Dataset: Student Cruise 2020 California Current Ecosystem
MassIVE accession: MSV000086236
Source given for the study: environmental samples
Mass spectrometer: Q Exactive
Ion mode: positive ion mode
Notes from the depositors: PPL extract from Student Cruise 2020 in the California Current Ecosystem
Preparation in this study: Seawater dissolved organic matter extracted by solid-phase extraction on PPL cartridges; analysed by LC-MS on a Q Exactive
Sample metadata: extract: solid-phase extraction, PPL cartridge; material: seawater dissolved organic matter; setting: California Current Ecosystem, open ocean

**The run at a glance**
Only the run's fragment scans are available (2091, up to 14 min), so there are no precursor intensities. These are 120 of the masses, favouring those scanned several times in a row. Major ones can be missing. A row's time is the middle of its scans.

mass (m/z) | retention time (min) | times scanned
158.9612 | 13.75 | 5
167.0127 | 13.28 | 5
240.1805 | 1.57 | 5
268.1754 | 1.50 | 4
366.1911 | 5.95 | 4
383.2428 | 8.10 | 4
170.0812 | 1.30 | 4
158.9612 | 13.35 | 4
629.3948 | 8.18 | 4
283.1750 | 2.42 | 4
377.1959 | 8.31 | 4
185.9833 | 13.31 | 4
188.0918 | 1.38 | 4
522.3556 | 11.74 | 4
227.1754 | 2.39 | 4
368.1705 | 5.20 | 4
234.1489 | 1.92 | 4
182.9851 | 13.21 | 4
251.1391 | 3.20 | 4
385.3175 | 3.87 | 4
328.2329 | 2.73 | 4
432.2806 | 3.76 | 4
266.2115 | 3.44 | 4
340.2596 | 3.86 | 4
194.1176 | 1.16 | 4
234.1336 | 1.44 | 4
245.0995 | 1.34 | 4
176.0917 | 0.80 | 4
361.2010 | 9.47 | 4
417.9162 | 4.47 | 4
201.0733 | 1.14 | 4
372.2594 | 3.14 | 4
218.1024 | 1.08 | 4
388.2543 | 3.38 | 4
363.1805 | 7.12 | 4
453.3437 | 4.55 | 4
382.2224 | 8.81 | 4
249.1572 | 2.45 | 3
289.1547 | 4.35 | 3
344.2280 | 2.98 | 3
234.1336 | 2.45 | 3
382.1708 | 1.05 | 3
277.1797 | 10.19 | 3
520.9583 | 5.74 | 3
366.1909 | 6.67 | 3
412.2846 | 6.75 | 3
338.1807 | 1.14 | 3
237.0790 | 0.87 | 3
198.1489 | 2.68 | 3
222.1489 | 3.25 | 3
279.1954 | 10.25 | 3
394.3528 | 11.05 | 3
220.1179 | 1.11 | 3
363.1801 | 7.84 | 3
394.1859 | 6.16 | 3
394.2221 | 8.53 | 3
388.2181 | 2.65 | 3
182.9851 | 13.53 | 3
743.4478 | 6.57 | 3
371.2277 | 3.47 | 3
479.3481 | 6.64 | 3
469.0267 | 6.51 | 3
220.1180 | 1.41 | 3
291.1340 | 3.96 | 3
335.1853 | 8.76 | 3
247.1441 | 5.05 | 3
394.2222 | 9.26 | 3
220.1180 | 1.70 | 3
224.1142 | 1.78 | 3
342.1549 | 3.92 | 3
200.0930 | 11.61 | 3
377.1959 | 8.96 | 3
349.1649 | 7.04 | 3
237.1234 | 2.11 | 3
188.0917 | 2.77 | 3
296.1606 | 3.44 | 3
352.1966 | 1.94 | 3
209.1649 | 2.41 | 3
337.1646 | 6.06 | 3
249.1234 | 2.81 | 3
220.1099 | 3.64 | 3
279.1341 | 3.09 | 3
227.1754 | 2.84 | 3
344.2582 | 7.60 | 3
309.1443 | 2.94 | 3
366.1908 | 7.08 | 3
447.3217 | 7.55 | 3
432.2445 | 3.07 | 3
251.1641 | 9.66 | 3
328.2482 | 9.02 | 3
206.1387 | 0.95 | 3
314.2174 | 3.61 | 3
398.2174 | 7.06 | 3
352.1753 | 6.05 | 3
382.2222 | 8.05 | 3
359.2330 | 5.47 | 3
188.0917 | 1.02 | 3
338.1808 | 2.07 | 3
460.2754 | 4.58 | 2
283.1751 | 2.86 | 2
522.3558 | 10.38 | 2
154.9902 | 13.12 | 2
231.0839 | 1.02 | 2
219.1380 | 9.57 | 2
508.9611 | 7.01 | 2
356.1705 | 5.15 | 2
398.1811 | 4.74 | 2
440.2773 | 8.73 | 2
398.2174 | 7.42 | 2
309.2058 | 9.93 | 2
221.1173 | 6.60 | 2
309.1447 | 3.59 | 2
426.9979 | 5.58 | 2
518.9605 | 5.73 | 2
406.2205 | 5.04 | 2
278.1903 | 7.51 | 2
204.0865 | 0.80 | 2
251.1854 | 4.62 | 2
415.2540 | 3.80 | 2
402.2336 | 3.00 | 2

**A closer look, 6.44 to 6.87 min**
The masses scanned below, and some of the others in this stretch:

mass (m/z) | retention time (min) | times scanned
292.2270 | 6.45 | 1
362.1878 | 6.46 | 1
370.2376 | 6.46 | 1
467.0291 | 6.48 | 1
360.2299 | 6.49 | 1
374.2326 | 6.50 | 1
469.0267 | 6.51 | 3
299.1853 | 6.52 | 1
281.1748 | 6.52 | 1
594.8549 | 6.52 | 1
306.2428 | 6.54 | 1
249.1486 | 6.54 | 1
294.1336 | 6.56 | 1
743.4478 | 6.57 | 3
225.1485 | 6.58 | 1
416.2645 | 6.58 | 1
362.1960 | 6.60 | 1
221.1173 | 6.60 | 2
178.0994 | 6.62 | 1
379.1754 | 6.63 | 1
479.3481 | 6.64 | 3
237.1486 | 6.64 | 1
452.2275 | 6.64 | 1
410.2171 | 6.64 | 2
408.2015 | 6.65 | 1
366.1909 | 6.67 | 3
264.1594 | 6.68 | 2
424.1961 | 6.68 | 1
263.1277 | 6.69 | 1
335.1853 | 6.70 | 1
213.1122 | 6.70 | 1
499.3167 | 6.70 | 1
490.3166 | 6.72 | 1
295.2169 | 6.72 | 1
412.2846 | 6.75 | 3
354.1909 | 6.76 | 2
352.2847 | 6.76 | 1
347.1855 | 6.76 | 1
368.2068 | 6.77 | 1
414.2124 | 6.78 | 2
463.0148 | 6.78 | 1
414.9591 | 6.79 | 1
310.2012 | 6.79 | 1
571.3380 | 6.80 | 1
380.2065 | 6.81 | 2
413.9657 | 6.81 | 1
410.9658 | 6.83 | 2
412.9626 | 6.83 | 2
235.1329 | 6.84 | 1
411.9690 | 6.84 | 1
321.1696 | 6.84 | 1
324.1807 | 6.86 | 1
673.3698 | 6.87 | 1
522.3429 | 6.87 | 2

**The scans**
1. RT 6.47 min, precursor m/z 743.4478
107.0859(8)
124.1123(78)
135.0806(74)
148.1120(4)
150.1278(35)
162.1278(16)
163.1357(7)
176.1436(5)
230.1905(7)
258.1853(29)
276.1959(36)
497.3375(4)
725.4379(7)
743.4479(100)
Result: Ranked ion formulas (unconfirmed): C41H63N2O10+, score 0.53. The first would be C41H62N2O10 as [M+H]+. If C41H63N2O10+: assigned product ions: 725.4379 C41H61N2O9+, 497.3375 C30H45N2O4+, 276.1959 C17H26NO2+, 258.1853 C17H24NO+, 230.1905 C16H24N+, 176.1436 C12H18N+, 162.1278 C11H16N+, 150.1278 C10H16N+, 148.1120 C10H14N+, 135.0806 C9H11O+, 124.1123 C8H14N+, 107.0859 C8H11+.

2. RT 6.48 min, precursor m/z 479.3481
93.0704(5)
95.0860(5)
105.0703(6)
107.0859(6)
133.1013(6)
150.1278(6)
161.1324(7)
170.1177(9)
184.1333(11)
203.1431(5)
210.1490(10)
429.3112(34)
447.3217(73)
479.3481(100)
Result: Likely formula C27H46N2O5 ([M+H]+, ion C27H47N2O5+). Confidence 0.97.
Peaks:
- m/z 479.3481 C27H47N2O5+ precursor
- m/z 447.3217 C26H43N2O4+
- m/z 429.3112 C26H41N2O3+
- m/z 210.1490 C12H20NO2+
- m/z 203.1431 C14H19O+
- m/z 184.1333 C10H18NO2+
- m/z 170.1177 C9H16NO2+
- m/z 161.1324 C12H17+
- m/z 150.1278 C10H16N+
- m/z 107.0859 C8H11+
- m/z 105.0703 C8H9+
- m/z 95.0860 C7H11+
- m/z 93.0704 C7H9+

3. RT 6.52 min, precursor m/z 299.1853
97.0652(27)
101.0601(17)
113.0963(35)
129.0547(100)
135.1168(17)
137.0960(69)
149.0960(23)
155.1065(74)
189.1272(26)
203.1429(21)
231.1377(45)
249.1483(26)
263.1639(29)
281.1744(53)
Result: Ion formula C16H27O5+; adduct and structure open. Confidence 1.00.
Peaks:
- m/z 231.1377 C15H19O2+
- m/z 203.1429 C14H19O+
- m/z 189.1272 C13H17O+
- m/z 155.1065 C9H15O2+
- m/z 149.0960 C10H13O+
- m/z 137.0960 C9H13O+
- m/z 135.1168 C10H15+
- m/z 129.0547 C6H9O3+
- m/z 113.0963 C7H13O+
- m/z 101.0601 C5H9O2+
- m/z 97.0652 C6H9O+

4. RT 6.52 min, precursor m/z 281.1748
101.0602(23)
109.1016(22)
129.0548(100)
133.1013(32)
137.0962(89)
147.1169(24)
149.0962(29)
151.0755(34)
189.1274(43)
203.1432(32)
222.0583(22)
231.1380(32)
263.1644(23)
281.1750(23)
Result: Ion formula C16H25O4+; adduct and structure open. Confidence 1.00.
Peaks:
- m/z 281.1750 C16H25O4+ precursor
- m/z 263.1644 C16H23O3+
- m/z 231.1380 C15H19O2+
- m/z 203.1432 C14H19O+
- m/z 189.1274 C13H17O+
- m/z 151.0755 C9H11O2+
- m/z 149.0962 C10H13O+
- m/z 147.1169 C11H15+
- m/z 137.0962 C9H13O+
- m/z 129.0548 C6H9O3+
- m/z 109.1016 C8H13+
- m/z 101.0602 C5H9O2+

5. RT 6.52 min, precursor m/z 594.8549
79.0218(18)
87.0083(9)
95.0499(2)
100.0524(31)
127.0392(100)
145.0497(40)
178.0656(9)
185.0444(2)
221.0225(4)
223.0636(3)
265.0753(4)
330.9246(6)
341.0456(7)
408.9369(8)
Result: Low-mass fragments fit 127.0392 C6H7O3+, 87.0083 C3H3O3+.

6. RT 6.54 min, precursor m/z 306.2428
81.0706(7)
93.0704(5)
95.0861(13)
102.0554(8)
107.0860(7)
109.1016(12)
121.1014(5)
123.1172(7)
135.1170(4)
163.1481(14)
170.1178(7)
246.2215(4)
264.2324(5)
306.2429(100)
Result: Ion formula C19H32NO2+; adduct and structure open. Confidence 0.99.
Peaks:
- m/z 306.2429 C19H32NO2+ precursor
- m/z 264.2324 C17H30NO+
- m/z 246.2215 C17H28N+
- m/z 170.1178 C9H16NO2+
- m/z 163.1481 C12H19+
- m/z 135.1170 C10H15+
- m/z 123.1172 C9H15+
- m/z 121.1014 C9H13+
- m/z 109.1016 C8H13+
- m/z 107.0860 C8H11+
- m/z 102.0554 C4H8NO2+
- m/z 95.0861 C7H11+
- m/z 93.0704 C7H9+
- m/z 81.0706 C6H9+

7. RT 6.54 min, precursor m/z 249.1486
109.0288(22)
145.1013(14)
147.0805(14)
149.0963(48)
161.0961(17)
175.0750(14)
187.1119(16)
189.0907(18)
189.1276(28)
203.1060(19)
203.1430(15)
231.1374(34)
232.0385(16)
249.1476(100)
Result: Losses from the precursor: CH2O2 to 203.1430, C2H4O2 to 189.1276. Low-mass fragments fit 149.0963 C10H13O+, 145.1013 C11H13+, 109.0288 C6H5O2+.

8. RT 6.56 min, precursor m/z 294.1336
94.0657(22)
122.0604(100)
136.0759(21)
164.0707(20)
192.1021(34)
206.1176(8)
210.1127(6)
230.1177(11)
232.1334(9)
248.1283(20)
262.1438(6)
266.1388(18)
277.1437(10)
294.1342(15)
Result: Ion formula C15H20NO5+; adduct and structure open. Confidence 1.00.
Peaks:
- m/z 294.1342 C15H20NO5+ precursor
- m/z 266.1388 C14H20NO4+
- m/z 248.1283 C14H18NO3+
- m/z 232.1334 C14H18NO2+
- m/z 230.1177 C14H16NO2+
- m/z 210.1127 C11H16NO3+
- m/z 206.1176 C12H16NO2+
- m/z 192.1021 C11H14NO2+
- m/z 164.0707 C9H10NO2+
- m/z 136.0759 C8H10NO+
- m/z 122.0604 C7H8NO+
- m/z 94.0657 C6H8N+

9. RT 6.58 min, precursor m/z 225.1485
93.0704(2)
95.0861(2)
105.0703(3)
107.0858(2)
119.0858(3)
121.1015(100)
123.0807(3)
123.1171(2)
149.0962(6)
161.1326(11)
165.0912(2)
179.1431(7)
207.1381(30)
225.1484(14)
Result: Likely formula C13H20O3 ([M+H]+, ion C13H21O3+). Confidence 0.94.
Peaks:
- m/z 225.1484 C13H21O3+ precursor
- m/z 207.1381 C13H19O2+
- m/z 179.1431 C12H19O+
- m/z 161.1326 C12H17+
- m/z 149.0962 C10H13O+
- m/z 121.1015 C9H13+

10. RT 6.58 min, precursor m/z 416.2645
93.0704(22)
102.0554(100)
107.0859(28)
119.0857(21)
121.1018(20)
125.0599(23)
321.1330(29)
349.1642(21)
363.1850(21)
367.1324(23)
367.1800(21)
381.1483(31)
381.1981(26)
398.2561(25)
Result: Losses from the precursor: H2O to 398.2561. Low-mass fragments fit 125.0599 C7H9O2+, 121.1018 C9H13+, 119.0857 C9H11+, 107.0859 C8H11+, 102.0554 C4H8NO2+, 93.0704 C7H9+.

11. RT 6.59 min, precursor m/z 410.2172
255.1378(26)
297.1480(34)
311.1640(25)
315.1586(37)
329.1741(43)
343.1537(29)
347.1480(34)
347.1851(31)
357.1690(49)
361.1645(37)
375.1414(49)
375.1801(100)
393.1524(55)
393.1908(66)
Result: Losses from the precursor: NH3 to 393.1908.

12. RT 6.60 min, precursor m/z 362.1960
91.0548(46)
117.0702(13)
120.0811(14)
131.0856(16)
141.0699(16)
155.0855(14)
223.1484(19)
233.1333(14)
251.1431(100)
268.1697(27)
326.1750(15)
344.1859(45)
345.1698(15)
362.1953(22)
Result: Ion formula C20H28NO5+; adduct and structure open. Confidence 1.00.
Peaks:
- m/z 362.1953 C20H28NO5+ precursor
- m/z 345.1698 C20H25O5+
- m/z 344.1859 C20H26NO4+
- m/z 326.1750 C20H24NO3+
- m/z 268.1697 C18H22NO+
- m/z 251.1431 C18H19O+
- m/z 233.1333 C18H17+
- m/z 223.1484 C17H19+
- m/z 155.0855 C12H11+
- m/z 141.0699 C11H9+
- m/z 131.0856 C10H11+
- m/z 120.0811 C8H10N+
- m/z 117.0702 C9H9+
- m/z 91.0548 C7H7+

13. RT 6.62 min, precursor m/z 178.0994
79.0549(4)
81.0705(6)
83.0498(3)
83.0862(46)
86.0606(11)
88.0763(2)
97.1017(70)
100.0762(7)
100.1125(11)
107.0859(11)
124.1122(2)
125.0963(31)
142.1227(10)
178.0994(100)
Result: Tentatively 8-chlorooctanamide, NC(=O)CCCCCCCCl (C8H16ClNO, [M+H]+). Confidence 0.64. Likely class: Fatty Acyls.
Peaks:
- m/z 178.0994 C8H17ClNO+ precursor
- m/z 142.1227 C8H16NO+
- m/z 100.1125 C6H14N+
- m/z 100.0762 C5H10NO+
- m/z 97.1017 C7H13+
- m/z 86.0606 C4H8NO+
- m/z 83.0862 C6H11+
- m/z 81.0705 C6H9+
- m/z 79.0549 C6H7+
Ranked candidates for C8H16ClNO [M+H]+:
- 8-chlorooctanamide, NC(=O)CCCCCCCCl: 0.64
- not listed: 0.36

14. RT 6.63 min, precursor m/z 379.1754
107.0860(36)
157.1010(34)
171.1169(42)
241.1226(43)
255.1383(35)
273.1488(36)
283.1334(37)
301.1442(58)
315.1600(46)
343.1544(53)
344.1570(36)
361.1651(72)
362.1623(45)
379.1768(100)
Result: Ion formula C20H27O7+; adduct and structure open. Confidence 1.00.
Peaks:
- m/z 379.1768 C20H27O7+ precursor
- m/z 361.1651 C20H25O6+
- m/z 343.1544 C20H23O5+
- m/z 315.1600 C19H23O4+
- m/z 301.1442 C18H21O4+
- m/z 283.1334 C18H19O3+
- m/z 273.1488 C17H21O3+
- m/z 255.1383 C17H19O2+
- m/z 241.1226 C16H17O2+
- m/z 171.1169 C13H15+
- m/z 157.1010 C12H13+
- m/z 107.0860 C8H11+

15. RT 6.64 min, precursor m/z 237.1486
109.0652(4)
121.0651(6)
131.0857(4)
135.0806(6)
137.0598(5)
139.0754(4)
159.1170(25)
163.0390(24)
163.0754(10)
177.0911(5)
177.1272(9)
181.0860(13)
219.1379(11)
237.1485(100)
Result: Likely formula C14H20O3 ([M+H]+, ion C14H21O3+). Confidence 0.89.
Peaks:
- m/z 237.1485 C14H21O3+ precursor
- m/z 219.1379 C14H19O2+
- m/z 181.0860 C10H13O3+
- m/z 177.1272 C12H17O+
- m/z 177.0911 C11H13O2+
- m/z 163.0754 C10H11O2+
- m/z 159.1170 C12H15+
- m/z 139.0754 C8H11O2+
- m/z 137.0598 C8H9O2+
- m/z 135.0806 C9H11O+
- m/z 131.0857 C10H11+
- m/z 121.0651 C8H9O+
- m/z 109.0652 C7H9O+

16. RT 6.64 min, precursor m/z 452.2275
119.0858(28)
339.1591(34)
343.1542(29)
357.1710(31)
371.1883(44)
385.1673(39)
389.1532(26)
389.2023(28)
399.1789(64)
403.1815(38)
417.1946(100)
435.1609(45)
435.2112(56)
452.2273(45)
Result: Likely formula C23H30O8 ([M+NH4]+, ion C23H34NO8+). This scan alone may not settle the call. Confidence 0.77.
Peaks:
- m/z 452.2273 C23H34NO8+ precursor
- m/z 385.1673 C22H25O6+
- m/z 357.1710 C21H25O5+
- m/z 343.1542 C20H23O5+
- m/z 339.1591 C21H23O4+
- m/z 119.0858 C9H11+

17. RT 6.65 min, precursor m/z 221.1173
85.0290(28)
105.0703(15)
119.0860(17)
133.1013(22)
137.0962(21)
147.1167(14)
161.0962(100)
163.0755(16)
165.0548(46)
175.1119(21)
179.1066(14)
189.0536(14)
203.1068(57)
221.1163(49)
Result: Ion formula C13H17O3+; adduct and structure open. Confidence 1.00.
Peaks:
- m/z 221.1163 C13H17O3+ precursor
- m/z 203.1068 C13H15O2+
- m/z 179.1066 C11H15O2+
- m/z 175.1119 C12H15O+
- m/z 165.0548 C9H9O3+
- m/z 163.0755 C10H11O2+
- m/z 161.0962 C11H13O+
- m/z 147.1167 C11H15+
- m/z 137.0962 C9H13O+
- m/z 119.0860 C9H11+
- m/z 105.0703 C8H9+
- m/z 85.0290 C4H5O2+
Ranked candidates for C13H16O3 [M+H]+:
- CC(=O)C=CC12OC1(C)C=CC(=O)C2(C)C: 0.19
- not listed: 0.81

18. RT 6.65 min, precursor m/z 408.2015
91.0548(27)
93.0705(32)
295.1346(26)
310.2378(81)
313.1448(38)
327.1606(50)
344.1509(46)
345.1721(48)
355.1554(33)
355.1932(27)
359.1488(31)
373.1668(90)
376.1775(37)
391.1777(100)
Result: Ion formula C21H30NO7+; adduct and structure open. Confidence 0.99.
Peaks:
- m/z 391.1777 C21H27O7+
- m/z 376.1775 C20H26NO6+
- m/z 373.1668 C21H25O6+
- m/z 359.1488 C20H23O6+
- m/z 355.1554 C21H23O5+
- m/z 345.1721 C20H25O5+
- m/z 344.1509 C19H22NO5+
- m/z 327.1606 C20H23O4+
- m/z 313.1448 C19H21O4+
- m/z 295.1346 C19H19O3+
- m/z 93.0705 C7H9+
- m/z 91.0548 C7H7+

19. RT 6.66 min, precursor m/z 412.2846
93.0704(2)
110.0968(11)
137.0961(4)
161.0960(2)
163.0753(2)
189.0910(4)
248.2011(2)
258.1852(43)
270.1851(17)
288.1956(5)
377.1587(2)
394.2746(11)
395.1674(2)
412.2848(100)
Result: Ion formula C26H38NO3+; adduct and structure open. Confidence 1.00.
Peaks:
- m/z 412.2848 C26H38NO3+ precursor
- m/z 394.2746 C26H36NO2+
- m/z 288.1956 C18H26NO2+
- m/z 270.1851 C18H24NO+
- m/z 258.1852 C17H24NO+
- m/z 189.0910 C12H13O2+
- m/z 163.0753 C10H11O2+
- m/z 137.0961 C9H13O+
- m/z 110.0968 C7H12N+
- m/z 93.0704 C7H9+

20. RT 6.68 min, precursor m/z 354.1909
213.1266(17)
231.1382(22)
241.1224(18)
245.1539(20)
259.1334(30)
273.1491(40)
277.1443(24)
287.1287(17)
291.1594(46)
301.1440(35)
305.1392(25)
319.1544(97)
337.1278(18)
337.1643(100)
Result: Likely formula C18H24O6 ([M+NH4]+, ion C18H28NO6+). Confidence 0.97.
Peaks:
- m/z 319.1544 C18H23O5+
- m/z 305.1392 C17H21O5+
- m/z 301.1440 C18H21O4+
- m/z 291.1594 C17H23O4+
- m/z 287.1287 C17H19O4+
- m/z 277.1443 C16H21O4+
- m/z 273.1491 C17H21O3+
- m/z 259.1334 C16H19O3+
- m/z 245.1539 C16H21O2+
- m/z 241.1224 C16H17O2+
- m/z 231.1382 C15H19O2+

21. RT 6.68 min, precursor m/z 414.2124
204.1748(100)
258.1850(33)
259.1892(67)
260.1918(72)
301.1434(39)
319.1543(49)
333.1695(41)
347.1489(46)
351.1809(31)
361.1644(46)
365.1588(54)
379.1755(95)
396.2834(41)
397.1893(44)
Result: Ion formula C20H32NO8+; adduct and structure open. Confidence 0.98.
Peaks:
- m/z 379.1755 C20H27O7+
- m/z 361.1644 C20H25O6+
- m/z 351.1809 C19H27O6+
- m/z 347.1489 C19H23O6+
- m/z 333.1695 C19H25O5+
- m/z 319.1543 C18H23O5+
- m/z 301.1434 C18H21O4+
- m/z 204.1748 C14H22N+

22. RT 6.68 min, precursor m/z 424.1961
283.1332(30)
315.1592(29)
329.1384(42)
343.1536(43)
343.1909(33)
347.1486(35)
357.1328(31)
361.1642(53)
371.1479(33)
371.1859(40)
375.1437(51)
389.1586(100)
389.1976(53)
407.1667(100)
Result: Likely formula C21H26O8 ([M+NH4]+, ion C21H30NO8+).

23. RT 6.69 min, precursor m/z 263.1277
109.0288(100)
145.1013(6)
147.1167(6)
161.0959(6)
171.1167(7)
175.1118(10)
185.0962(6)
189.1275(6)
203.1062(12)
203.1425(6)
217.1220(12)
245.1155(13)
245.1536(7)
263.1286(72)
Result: Likely formula C15H18O4 ([M+H]+, ion C15H19O4+). Confidence 0.88.
Peaks:
- m/z 263.1286 C15H19O4+ precursor
- m/z 189.1275 C13H17O+
- m/z 185.0962 C13H13O+
- m/z 175.1118 C12H15O+
- m/z 171.1167 C13H15+
- m/z 161.0959 C11H13O+
- m/z 147.1167 C11H15+
- m/z 145.1013 C11H13+
- m/z 109.0288 C6H5O2+

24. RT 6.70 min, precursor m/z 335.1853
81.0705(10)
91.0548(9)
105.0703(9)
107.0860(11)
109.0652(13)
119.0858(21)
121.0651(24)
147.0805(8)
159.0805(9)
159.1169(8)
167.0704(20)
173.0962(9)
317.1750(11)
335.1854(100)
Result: Ion formula C19H27O5+; adduct and structure open. Confidence 0.98.
Peaks:
- m/z 335.1854 C19H27O5+ precursor
- m/z 317.1750 C19H25O4+
- m/z 173.0962 C12H13O+
- m/z 167.0704 C9H11O3+
- m/z 159.1169 C12H15+
- m/z 159.0805 C11H11O+
- m/z 147.0805 C10H11O+
- m/z 121.0651 C8H9O+
- m/z 119.0858 C9H11+
- m/z 109.0652 C7H9O+
- m/z 107.0860 C8H11+
- m/z 105.0703 C8H9+
- m/z 91.0548 C7H7+
- m/z 81.0705 C6H9+

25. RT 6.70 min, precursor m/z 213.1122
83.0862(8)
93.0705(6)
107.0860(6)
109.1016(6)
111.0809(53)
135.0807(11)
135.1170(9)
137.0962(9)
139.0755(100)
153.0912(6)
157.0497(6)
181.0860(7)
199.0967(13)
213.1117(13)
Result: Ion formula C11H17O4+; adduct and structure open. Confidence 0.99.
Peaks:
- m/z 213.1117 C11H17O4+ precursor
- m/z 199.0967 C10H15O4+
- m/z 181.0860 C10H13O3+
- m/z 157.0497 C7H9O4+
- m/z 153.0912 C9H13O2+
- m/z 139.0755 C8H11O2+
- m/z 137.0962 C9H13O+
- m/z 135.1170 C10H15+
- m/z 135.0807 C9H11O+
- m/z 111.0809 C7H11O+
- m/z 109.1016 C8H13+
- m/z 107.0860 C8H11+
- m/z 93.0705 C7H9+
- m/z 83.0862 C6H11+

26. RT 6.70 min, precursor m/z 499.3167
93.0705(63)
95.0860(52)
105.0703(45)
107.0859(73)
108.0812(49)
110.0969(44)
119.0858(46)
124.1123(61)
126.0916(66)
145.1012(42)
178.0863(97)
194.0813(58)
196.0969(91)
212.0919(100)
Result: Ranked ion formulas (unconfirmed): C29H43N2O5+, score 0.67. If C29H43N2O5+: fragments: 212.0919 C10H14NO4+, 196.0969 C10H14NO3+, 194.0813 C10H12NO3+, 178.0863 C10H12NO2+, 145.1012 C11H13+, 126.0916 C7H12NO+, 124.1123 C8H14N+, 119.0858 C9H11+, 110.0969 C7H12N+, 108.0812 C7H10N+, 107.0859 C8H11+, 105.0703 C8H9+, 95.0860 C7H11+, 93.0705 C7H9+.

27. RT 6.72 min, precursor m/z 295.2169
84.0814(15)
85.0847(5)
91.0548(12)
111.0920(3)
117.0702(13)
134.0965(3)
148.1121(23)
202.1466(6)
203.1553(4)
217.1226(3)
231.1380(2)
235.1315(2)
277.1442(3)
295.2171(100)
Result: Ion formula C20H27N2+; adduct and structure open. Confidence 0.99.
Peaks:
- m/z 295.2171 C20H27N2+ precursor
- m/z 203.1553 C13H19N2+
- m/z 202.1466 C13H18N2+•
- m/z 148.1121 C10H14N+
- m/z 134.0965 C9H12N+
- m/z 117.0702 C9H9+
- m/z 111.0920 C6H11N2+
- m/z 91.0548 C7H7+
- m/z 84.0814 C5H10N+

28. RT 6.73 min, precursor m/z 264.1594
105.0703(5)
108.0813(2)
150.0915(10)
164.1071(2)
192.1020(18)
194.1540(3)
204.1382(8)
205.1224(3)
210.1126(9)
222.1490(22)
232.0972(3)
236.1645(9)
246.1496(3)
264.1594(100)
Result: Ion formula C15H22NO3+; adduct and structure open. Confidence 1.00.
Peaks:
- m/z 264.1594 C15H22NO3+ precursor
- m/z 246.1496 C15H20NO2+
- m/z 236.1645 C14H22NO2+
- m/z 222.1490 C13H20NO2+
- m/z 210.1126 C11H16NO3+
- m/z 205.1224 C13H17O2+
- m/z 204.1382 C13H18NO+
- m/z 194.1540 C12H20NO+
- m/z 192.1020 C11H14NO2+
- m/z 164.1071 C10H14NO+
- m/z 150.0915 C9H12NO+
- m/z 108.0813 C7H10N+
- m/z 105.0703 C8H9+

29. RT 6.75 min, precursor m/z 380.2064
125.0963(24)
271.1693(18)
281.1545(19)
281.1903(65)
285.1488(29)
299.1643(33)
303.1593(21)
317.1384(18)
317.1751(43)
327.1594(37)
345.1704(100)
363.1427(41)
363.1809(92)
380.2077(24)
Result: Ion formula C20H30NO6+; adduct and structure open. Confidence 1.00.
Peaks:
- m/z 380.2077 C20H30NO6+ precursor
- m/z 363.1809 C20H27O6+
- m/z 345.1704 C20H25O5+
- m/z 327.1594 C20H23O4+
- m/z 317.1751 C19H25O4+
- m/z 317.1384 C18H21O5+
- m/z 303.1593 C18H23O4+
- m/z 299.1643 C19H23O3+
- m/z 285.1488 C18H21O3+
- m/z 281.1545 C19H21O2+
- m/z 271.1693 C18H23O2+
- m/z 125.0963 C8H13O+

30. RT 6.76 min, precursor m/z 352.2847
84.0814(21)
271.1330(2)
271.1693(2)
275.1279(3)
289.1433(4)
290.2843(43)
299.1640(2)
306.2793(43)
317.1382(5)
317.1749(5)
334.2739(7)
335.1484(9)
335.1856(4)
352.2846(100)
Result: Ion formula C21H38NO3+; adduct and structure open. Confidence 1.00.
Peaks:
- m/z 352.2846 C21H38NO3+ precursor
- m/z 334.2739 C21H36NO2+
- m/z 306.2793 C20H36NO+
- m/z 290.2843 C20H36N+
- m/z 84.0814 C5H10N+

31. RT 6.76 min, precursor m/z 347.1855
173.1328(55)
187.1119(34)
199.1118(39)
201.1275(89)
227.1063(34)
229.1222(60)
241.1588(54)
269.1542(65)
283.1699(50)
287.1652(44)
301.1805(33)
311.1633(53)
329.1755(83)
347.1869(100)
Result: Ion formula C20H27O5+; adduct and structure open. Confidence 1.00.
Peaks:
- m/z 347.1869 C20H27O5+ precursor
- m/z 329.1755 C20H25O4+
- m/z 301.1805 C19H25O3+
- m/z 287.1652 C18H23O3+
- m/z 283.1699 C19H23O2+
- m/z 269.1542 C18H21O2+
- m/z 241.1588 C17H21O+
- m/z 229.1222 C15H17O2+
- m/z 201.1275 C14H17O+
- m/z 199.1118 C14H15O+
- m/z 187.1119 C13H15O+
- m/z 173.1328 C13H17+

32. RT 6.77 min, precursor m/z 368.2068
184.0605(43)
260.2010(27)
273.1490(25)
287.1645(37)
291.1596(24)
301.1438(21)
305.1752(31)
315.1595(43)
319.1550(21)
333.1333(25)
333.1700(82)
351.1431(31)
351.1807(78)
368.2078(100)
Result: Ion formula C19H30NO6+; adduct and structure open. Confidence 1.00.
Peaks:
- m/z 368.2078 C19H30NO6+ precursor
- m/z 351.1807 C19H27O6+
- m/z 333.1700 C19H25O5+
- m/z 319.1550 C18H23O5+
- m/z 315.1595 C19H23O4+
- m/z 305.1752 C18H25O4+
- m/z 301.1438 C18H21O4+
- m/z 291.1596 C17H23O4+
- m/z 287.1645 C18H23O3+
- m/z 273.1490 C17H21O3+
- m/z 260.2010 C17H26NO+
- m/z 184.0605 C8H10NO4+

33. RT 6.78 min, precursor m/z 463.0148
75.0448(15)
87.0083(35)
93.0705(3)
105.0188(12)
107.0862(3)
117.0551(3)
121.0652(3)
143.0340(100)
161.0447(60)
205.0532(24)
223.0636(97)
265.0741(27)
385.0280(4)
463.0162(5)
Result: Low-mass fragments fit 105.0188 C3H5O4+, 87.0083 C3H3O3+, 75.0448 C3H7O2+.

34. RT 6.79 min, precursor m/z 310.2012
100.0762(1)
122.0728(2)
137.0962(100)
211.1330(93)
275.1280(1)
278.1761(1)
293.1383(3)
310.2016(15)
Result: Ion formula C17H28NO4+; adduct and structure open. Confidence 1.00.
Peaks:
- m/z 310.2016 C17H28NO4+ precursor
- m/z 211.1330 C12H19O3+
- m/z 137.0962 C9H13O+

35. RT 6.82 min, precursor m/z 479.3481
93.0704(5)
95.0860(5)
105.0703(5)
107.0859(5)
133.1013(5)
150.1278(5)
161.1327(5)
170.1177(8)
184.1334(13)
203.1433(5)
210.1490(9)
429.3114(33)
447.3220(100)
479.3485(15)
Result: Likely formula C27H46N2O5 ([M+H]+, ion C27H47N2O5+). Confidence 0.97.
Peaks:
- m/z 479.3485 C27H47N2O5+ precursor
- m/z 447.3220 C26H43N2O4+
- m/z 429.3114 C26H41N2O3+
- m/z 210.1490 C12H20NO2+
- m/z 203.1433 C14H19O+
- m/z 184.1334 C10H18NO2+
- m/z 170.1177 C9H16NO2+
- m/z 161.1327 C12H17+
- m/z 150.1278 C10H16N+
- m/z 107.0859 C8H11+
- m/z 105.0703 C8H9+
- m/z 95.0860 C7H11+
- m/z 93.0704 C7H9+

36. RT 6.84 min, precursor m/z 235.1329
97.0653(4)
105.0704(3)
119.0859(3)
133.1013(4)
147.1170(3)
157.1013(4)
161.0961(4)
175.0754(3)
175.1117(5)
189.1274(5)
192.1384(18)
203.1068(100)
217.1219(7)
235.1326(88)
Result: Ion formula C14H19O3+; adduct and structure open. Confidence 1.00.
Peaks:
- m/z 235.1326 C14H19O3+ precursor
- m/z 203.1068 C13H15O2+
- m/z 189.1274 C13H17O+
- m/z 175.1117 C12H15O+
- m/z 161.0961 C11H13O+
- m/z 97.0653 C6H9O+

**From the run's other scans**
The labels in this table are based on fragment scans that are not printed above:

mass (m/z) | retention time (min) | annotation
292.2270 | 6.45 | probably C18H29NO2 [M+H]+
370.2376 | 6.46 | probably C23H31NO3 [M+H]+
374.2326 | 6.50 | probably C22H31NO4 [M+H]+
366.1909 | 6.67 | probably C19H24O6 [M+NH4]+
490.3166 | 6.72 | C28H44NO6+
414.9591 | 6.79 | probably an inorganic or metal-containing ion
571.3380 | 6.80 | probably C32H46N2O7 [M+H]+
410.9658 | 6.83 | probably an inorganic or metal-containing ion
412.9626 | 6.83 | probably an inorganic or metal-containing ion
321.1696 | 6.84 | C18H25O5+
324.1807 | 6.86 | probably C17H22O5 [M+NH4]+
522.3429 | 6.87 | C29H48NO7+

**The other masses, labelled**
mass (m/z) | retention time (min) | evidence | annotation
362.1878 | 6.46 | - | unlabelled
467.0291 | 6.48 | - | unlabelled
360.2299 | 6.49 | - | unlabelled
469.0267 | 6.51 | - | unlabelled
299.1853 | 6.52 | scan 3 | C16H27O5+
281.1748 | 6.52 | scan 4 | C16H25O4+
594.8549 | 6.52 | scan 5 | unlabelled
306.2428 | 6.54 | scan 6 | C19H32NO2+
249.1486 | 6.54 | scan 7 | unlabelled
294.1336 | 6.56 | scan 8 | C15H20NO5+
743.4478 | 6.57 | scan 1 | unlabelled
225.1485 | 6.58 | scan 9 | probably C13H20O3 [M+H]+
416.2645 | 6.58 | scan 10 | unlabelled
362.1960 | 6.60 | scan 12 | C20H28NO5+
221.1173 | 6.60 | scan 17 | C13H17O3+
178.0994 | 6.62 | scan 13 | tentatively 8-chlorooctanamide, C8H16ClNO [M+H]+
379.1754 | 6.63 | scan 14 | C20H27O7+
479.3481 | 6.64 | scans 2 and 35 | probably C27H46N2O5 [M+H]+
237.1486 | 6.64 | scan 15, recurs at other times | probably C14H20O3 [M+H]+ (perhaps background, or a peak's tail)
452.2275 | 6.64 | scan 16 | probably C23H30O8 [M+NH4]+
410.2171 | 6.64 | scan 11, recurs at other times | unlabelled (perhaps background, or a peak's tail)
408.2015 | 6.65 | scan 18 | C21H30NO7+
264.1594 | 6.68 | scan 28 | C15H22NO3+
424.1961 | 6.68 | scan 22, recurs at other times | probably C21H26O8 [M+NH4]+ (perhaps background, or a peak's tail)
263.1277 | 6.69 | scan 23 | probably C15H18O4 [M+H]+
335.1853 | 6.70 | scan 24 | C19H27O5+
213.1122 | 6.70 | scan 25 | C11H17O4+
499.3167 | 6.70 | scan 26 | unlabelled
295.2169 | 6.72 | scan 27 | C20H27N2+
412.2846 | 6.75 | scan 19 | C26H38NO3+
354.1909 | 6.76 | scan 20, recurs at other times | probably C18H24O6 [M+NH4]+ (perhaps background, or a peak's tail)
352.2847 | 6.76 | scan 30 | C21H38NO3+
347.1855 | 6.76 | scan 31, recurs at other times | C20H27O5+ (perhaps background, or a peak's tail)
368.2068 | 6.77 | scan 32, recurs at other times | C19H30NO6+ (perhaps background, or a peak's tail)
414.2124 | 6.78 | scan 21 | C20H32NO8+
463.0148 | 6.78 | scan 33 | unlabelled
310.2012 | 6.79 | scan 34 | C17H28NO4+
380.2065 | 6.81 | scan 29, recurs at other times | C20H30NO6+ (perhaps background, or a peak's tail)
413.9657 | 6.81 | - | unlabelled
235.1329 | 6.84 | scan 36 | C14H19O3+
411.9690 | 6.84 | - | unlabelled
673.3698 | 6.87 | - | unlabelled